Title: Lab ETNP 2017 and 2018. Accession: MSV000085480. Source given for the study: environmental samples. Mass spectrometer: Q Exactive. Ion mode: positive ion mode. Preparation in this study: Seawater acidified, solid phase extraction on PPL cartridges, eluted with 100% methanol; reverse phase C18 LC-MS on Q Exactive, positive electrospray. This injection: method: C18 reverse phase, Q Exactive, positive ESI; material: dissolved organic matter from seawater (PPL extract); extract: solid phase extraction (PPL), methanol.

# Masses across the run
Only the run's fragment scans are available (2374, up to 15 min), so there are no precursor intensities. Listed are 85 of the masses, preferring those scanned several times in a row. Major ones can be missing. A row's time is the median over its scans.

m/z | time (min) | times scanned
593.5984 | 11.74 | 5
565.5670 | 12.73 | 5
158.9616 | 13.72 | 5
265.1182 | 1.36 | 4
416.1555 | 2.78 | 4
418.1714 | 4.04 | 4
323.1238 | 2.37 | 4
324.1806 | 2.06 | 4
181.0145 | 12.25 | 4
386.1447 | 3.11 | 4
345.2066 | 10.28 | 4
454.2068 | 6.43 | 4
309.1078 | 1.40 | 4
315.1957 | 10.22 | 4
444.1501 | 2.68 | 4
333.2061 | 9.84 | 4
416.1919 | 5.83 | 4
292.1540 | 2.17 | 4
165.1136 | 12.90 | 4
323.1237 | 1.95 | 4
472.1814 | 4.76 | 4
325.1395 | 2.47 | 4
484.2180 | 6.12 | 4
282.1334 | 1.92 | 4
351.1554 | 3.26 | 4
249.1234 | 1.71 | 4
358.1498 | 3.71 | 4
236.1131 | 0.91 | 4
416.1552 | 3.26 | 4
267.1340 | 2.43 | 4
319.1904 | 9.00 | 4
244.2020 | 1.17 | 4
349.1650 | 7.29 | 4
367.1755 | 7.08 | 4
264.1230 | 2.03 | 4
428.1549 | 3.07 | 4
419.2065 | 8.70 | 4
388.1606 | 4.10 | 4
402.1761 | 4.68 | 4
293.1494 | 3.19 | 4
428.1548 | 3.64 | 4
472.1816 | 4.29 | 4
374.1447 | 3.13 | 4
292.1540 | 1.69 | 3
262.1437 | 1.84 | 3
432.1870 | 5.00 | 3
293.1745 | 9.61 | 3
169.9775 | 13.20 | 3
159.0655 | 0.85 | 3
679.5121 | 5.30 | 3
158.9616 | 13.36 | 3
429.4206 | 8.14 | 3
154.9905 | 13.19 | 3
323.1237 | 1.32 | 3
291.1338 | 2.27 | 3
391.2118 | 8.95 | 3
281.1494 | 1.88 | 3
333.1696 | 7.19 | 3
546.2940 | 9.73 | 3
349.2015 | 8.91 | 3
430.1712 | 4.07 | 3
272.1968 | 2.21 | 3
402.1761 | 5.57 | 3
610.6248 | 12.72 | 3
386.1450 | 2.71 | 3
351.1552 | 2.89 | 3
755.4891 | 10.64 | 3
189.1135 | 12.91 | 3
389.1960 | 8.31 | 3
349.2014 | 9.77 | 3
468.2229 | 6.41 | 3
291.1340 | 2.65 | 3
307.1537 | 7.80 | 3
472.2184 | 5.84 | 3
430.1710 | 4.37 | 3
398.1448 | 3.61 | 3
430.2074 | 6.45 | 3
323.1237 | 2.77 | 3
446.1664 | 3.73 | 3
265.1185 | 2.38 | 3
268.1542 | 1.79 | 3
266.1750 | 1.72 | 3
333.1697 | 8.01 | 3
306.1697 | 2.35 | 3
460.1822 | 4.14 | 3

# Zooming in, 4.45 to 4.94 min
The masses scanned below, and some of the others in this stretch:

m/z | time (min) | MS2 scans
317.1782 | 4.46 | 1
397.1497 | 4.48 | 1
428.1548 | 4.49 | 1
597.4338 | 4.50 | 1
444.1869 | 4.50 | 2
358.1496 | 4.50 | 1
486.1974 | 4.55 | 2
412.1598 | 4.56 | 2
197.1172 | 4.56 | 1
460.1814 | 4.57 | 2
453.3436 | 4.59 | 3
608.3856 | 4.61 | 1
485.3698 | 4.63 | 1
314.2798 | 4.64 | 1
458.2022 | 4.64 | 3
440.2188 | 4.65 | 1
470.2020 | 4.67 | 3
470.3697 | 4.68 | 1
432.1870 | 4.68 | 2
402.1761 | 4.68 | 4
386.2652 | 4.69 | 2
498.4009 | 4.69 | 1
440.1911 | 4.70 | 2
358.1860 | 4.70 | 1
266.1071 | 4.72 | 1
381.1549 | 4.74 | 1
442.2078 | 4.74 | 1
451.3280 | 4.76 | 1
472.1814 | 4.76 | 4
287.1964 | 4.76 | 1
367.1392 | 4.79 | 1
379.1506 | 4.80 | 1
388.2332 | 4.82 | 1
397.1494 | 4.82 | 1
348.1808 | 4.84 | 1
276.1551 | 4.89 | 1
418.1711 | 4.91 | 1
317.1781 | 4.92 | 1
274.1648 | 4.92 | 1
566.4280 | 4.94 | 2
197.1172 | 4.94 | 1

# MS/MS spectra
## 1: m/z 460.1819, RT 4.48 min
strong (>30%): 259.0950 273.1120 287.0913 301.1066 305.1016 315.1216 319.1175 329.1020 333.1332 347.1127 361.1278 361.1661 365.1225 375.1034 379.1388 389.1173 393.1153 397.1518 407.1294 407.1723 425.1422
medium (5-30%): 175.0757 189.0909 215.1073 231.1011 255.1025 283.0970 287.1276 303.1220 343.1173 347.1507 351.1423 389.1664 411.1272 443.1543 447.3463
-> Precursor loses NH3 to 443.1543. Ion C20H30NO11+, likely [M+NH4]+ of C20H26O11; structure open. A better scan would help confirm this.

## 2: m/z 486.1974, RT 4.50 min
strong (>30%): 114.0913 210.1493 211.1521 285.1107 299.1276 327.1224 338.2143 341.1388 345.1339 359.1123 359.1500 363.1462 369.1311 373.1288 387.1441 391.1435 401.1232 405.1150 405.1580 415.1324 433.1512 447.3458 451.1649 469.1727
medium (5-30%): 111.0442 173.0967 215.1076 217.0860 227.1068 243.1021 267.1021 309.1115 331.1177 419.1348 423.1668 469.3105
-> Ion formula C22H32NO11+; adduct and structure open. A better scan would help confirm this.

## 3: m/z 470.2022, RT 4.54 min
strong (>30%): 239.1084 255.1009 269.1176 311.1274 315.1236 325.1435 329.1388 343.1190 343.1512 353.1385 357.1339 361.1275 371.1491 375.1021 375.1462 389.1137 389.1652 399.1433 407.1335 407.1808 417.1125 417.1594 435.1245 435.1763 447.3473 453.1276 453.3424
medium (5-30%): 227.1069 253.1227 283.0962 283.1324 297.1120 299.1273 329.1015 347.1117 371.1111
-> Assigned product ions: 399.1433 C22H23O7+, 371.1491 C21H23O6+, 357.1339 C20H21O6+. Ion C22H32NO10+, likely [M+NH4]+ of C22H28O10; structure open.

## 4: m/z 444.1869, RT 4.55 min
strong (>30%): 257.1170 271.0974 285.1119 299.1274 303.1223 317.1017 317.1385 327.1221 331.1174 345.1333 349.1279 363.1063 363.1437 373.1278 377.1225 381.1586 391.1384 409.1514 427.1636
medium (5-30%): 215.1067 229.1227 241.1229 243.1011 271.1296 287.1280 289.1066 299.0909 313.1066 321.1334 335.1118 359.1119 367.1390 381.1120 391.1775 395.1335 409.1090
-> Ion C20H30NO10+, likely [M+NH4]+ of C20H26O10; structure open.

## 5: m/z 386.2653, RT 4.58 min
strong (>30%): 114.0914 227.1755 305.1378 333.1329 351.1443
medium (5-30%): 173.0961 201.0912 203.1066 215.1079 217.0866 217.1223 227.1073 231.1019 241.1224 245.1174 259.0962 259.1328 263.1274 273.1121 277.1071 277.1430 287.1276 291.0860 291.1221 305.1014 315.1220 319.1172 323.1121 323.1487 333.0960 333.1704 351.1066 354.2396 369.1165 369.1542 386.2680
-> Precursor loses CH4O to 354.2396. Assigned ions: 354.2396 C18H32N3O4+, 227.1755 C12H23N2O2+, 173.0961 C12H13O+, 114.0914 C6H12NO+. Ion C19H36N3O5+, likely [M+H]+ of C19H35N3O5; structure open. Much of the strong signal is not assigned to this ion.

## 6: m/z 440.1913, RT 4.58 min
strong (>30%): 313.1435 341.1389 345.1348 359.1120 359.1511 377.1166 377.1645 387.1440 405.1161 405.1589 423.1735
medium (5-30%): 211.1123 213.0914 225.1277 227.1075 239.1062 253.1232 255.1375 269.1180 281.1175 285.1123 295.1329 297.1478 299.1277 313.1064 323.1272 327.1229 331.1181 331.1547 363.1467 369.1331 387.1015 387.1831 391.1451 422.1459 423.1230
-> Peaks explained: 387.1440 C21H23O7+, 359.1120 C19H19O7+, 341.1389 C20H21O5+. Ion C21H30NO9+, likely [M+NH4]+ of C21H26O9; structure open.

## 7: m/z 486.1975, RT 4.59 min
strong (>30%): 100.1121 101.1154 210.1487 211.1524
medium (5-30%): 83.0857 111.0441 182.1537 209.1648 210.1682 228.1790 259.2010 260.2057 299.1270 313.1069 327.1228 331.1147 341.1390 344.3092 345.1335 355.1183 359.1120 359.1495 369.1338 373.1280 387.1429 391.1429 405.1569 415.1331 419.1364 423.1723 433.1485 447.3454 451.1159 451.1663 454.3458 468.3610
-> Fragments: 433.1485 C22H25O9+, 373.1280 C20H21O7+, 210.1487 C12H20NO2+, 182.1537 C11H20NO+. Ion formula probably C22H32NO11+.

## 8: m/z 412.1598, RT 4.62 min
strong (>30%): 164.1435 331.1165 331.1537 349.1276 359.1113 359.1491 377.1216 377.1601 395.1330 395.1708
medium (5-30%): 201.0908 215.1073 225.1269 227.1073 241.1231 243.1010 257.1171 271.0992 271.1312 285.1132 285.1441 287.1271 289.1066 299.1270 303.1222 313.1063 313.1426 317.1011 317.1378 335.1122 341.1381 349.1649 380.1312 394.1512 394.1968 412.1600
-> Precursor loses NH3 to 395.1330, H2O + NH3 to 377.1216. Ion formula C19H26NO9+; adduct and structure open. A better scan would help confirm this.

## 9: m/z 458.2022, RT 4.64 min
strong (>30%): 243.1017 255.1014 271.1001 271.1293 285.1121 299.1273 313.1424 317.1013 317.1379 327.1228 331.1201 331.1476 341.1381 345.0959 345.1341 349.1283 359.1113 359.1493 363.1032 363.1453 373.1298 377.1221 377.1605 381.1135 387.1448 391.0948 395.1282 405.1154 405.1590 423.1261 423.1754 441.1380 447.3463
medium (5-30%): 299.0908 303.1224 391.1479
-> Assigned ions: 387.1448 C21H23O7+, 359.1493 C20H23O6+. Ion formula C21H32NO10+; adduct and structure open.

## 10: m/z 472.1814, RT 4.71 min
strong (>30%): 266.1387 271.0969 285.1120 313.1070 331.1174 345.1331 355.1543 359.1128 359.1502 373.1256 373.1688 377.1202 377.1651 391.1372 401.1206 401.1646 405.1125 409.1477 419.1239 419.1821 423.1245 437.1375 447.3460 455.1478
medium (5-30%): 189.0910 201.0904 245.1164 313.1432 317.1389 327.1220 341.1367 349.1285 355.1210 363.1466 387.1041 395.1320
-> Fragments: 391.1372 C20H23O8+, 359.1128 C19H19O7+, 266.1387 C14H20NO4+. Ion formula C21H30NO11+; adduct and structure open.

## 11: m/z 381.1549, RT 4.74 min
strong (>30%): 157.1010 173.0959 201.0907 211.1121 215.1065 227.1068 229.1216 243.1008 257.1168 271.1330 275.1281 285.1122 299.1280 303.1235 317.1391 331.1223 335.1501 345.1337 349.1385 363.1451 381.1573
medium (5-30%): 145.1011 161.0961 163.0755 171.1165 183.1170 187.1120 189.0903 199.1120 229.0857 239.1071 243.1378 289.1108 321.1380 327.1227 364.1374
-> Precursor loses H2O to 363.1451, 2 H2O to 345.1337, CH2O2 to 335.1501, CH2O2 + H2O to 317.1391. Low-mass fragments fit 171.1165 C13H15+, 157.1010 C12H13+, 145.1011 C11H13+. Formula: undetermined. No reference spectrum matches.

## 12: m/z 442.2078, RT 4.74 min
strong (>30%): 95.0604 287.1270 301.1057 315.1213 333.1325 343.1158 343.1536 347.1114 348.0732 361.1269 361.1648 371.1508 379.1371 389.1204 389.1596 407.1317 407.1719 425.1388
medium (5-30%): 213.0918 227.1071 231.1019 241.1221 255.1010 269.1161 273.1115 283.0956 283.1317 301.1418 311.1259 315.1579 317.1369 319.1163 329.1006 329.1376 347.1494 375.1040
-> Precursor loses H2O + NH3 to 407.1719. Fragments: 407.1719 C21H27O8+, 389.1596 C21H25O7+, 361.1648 C20H25O6+, 361.1269 C19H21O7+. Ion C21H32NO9+, likely [M+NH4]+ of C21H28O9; structure open.

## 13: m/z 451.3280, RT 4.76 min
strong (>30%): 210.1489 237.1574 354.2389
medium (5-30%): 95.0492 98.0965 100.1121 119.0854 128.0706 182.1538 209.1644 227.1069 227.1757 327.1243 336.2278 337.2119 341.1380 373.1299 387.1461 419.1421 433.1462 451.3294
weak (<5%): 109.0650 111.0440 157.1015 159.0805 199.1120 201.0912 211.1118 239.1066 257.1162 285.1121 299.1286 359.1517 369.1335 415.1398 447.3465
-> Ion formula C24H43N4O4+; adduct and structure open. Likely class: Lactams. A better scan would help confirm this.

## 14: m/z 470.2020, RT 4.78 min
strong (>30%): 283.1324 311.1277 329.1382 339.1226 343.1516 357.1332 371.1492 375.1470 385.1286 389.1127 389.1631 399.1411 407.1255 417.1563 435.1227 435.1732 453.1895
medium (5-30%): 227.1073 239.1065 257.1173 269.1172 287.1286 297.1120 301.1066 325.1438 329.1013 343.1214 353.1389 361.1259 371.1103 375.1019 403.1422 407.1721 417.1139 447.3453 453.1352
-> Fragment formulas: 417.1563 C22H25O8+, 371.1492 C21H23O6+, 329.1382 C19H21O5+. Ion C22H32NO10+, likely [M+NH4]+ of C22H28O10; structure open.

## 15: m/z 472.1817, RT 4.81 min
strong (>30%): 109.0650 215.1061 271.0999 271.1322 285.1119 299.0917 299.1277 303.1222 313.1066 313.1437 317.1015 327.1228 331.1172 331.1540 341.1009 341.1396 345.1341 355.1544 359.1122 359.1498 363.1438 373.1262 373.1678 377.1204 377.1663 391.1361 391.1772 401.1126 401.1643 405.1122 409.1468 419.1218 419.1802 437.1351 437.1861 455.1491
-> Assigned ions: 359.1122 C19H19O7+, 345.1341 C19H21O6+, 331.1172 C18H19O6+, 327.1228 C19H19O5+, 313.1066 C18H17O5+, 299.1277 C18H19O4+. Ion formula C21H30NO11+; adduct and structure open.

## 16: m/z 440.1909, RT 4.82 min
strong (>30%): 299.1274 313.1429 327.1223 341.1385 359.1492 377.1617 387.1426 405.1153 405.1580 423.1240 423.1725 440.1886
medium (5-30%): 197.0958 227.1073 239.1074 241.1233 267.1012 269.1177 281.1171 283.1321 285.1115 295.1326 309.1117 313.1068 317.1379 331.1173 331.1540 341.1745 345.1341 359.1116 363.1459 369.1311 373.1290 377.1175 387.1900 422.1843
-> Peaks explained: 387.1426 C21H23O7+, 359.1492 C20H23O6+, 341.1385 C20H21O5+. Ion formula C21H30NO9+; adduct and structure open.

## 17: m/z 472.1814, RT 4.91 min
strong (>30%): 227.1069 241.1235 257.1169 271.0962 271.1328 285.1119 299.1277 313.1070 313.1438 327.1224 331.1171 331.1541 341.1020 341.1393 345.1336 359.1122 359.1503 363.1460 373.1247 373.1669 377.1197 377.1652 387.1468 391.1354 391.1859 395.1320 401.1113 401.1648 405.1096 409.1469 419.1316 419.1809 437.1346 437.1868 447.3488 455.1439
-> Peaks explained: 359.1503 C20H23O6+, 359.1122 C19H19O7+, 345.1336 C19H21O6+, 331.1171 C18H19O6+, 313.1070 C18H17O5+, 299.1277 C18H19O4+. Ion C21H30NO11+, likely [M+NH4]+ of C21H26O11; structure open.

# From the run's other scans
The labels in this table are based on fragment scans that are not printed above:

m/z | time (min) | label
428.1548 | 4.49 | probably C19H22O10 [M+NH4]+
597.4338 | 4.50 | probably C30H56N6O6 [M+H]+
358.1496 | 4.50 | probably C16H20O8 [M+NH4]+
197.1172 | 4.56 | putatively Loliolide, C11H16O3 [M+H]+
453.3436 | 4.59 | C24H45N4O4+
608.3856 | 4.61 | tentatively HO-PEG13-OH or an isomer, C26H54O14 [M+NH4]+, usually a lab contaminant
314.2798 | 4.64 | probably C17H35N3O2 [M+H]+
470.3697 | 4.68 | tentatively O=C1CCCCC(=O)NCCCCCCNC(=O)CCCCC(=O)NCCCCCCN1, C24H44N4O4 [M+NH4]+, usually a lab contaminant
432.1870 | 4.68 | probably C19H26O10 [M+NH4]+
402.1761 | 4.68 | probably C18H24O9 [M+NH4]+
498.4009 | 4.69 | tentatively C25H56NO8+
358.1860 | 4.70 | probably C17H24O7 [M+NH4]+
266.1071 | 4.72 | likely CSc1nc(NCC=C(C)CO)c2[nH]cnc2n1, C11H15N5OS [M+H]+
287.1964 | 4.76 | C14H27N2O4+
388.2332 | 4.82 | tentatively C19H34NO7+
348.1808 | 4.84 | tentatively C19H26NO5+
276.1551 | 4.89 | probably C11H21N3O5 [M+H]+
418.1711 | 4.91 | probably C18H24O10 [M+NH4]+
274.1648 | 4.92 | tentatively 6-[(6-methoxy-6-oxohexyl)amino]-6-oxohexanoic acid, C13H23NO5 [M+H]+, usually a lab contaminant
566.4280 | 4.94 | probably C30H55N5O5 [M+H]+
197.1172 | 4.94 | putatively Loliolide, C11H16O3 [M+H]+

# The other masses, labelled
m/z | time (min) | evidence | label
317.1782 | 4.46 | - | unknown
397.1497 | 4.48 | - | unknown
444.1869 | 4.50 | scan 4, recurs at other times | probably C20H26O10 [M+NH4]+ (perhaps background, or a peak's tail)
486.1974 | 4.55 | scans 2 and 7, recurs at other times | probably C22H32NO11+ (perhaps background, or a peak's tail)
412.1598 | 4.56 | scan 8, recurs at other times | probably C19H26NO9+ (perhaps background, or a peak's tail)
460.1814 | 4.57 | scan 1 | probably C20H26O11 [M+NH4]+
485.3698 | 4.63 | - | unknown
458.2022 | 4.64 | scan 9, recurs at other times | probably C21H32NO10+ (perhaps background, or a peak's tail)
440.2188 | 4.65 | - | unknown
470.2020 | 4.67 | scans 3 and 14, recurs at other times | probably C22H28O10 [M+NH4]+ (perhaps background, or a peak's tail)
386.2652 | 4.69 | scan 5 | probably C19H35N3O5 [M+H]+ (the spectrum may be mixed)
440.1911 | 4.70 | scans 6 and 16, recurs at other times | probably C21H26O9 [M+NH4]+ (perhaps background, or a peak's tail)
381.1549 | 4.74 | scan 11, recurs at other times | unknown (perhaps background, or a peak's tail)
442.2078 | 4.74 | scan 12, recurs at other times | probably C21H28O9 [M+NH4]+ (perhaps background, or a peak's tail)
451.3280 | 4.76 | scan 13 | probably C24H43N4O4+
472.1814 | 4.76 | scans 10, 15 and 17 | probably C21H26O11 [M+NH4]+
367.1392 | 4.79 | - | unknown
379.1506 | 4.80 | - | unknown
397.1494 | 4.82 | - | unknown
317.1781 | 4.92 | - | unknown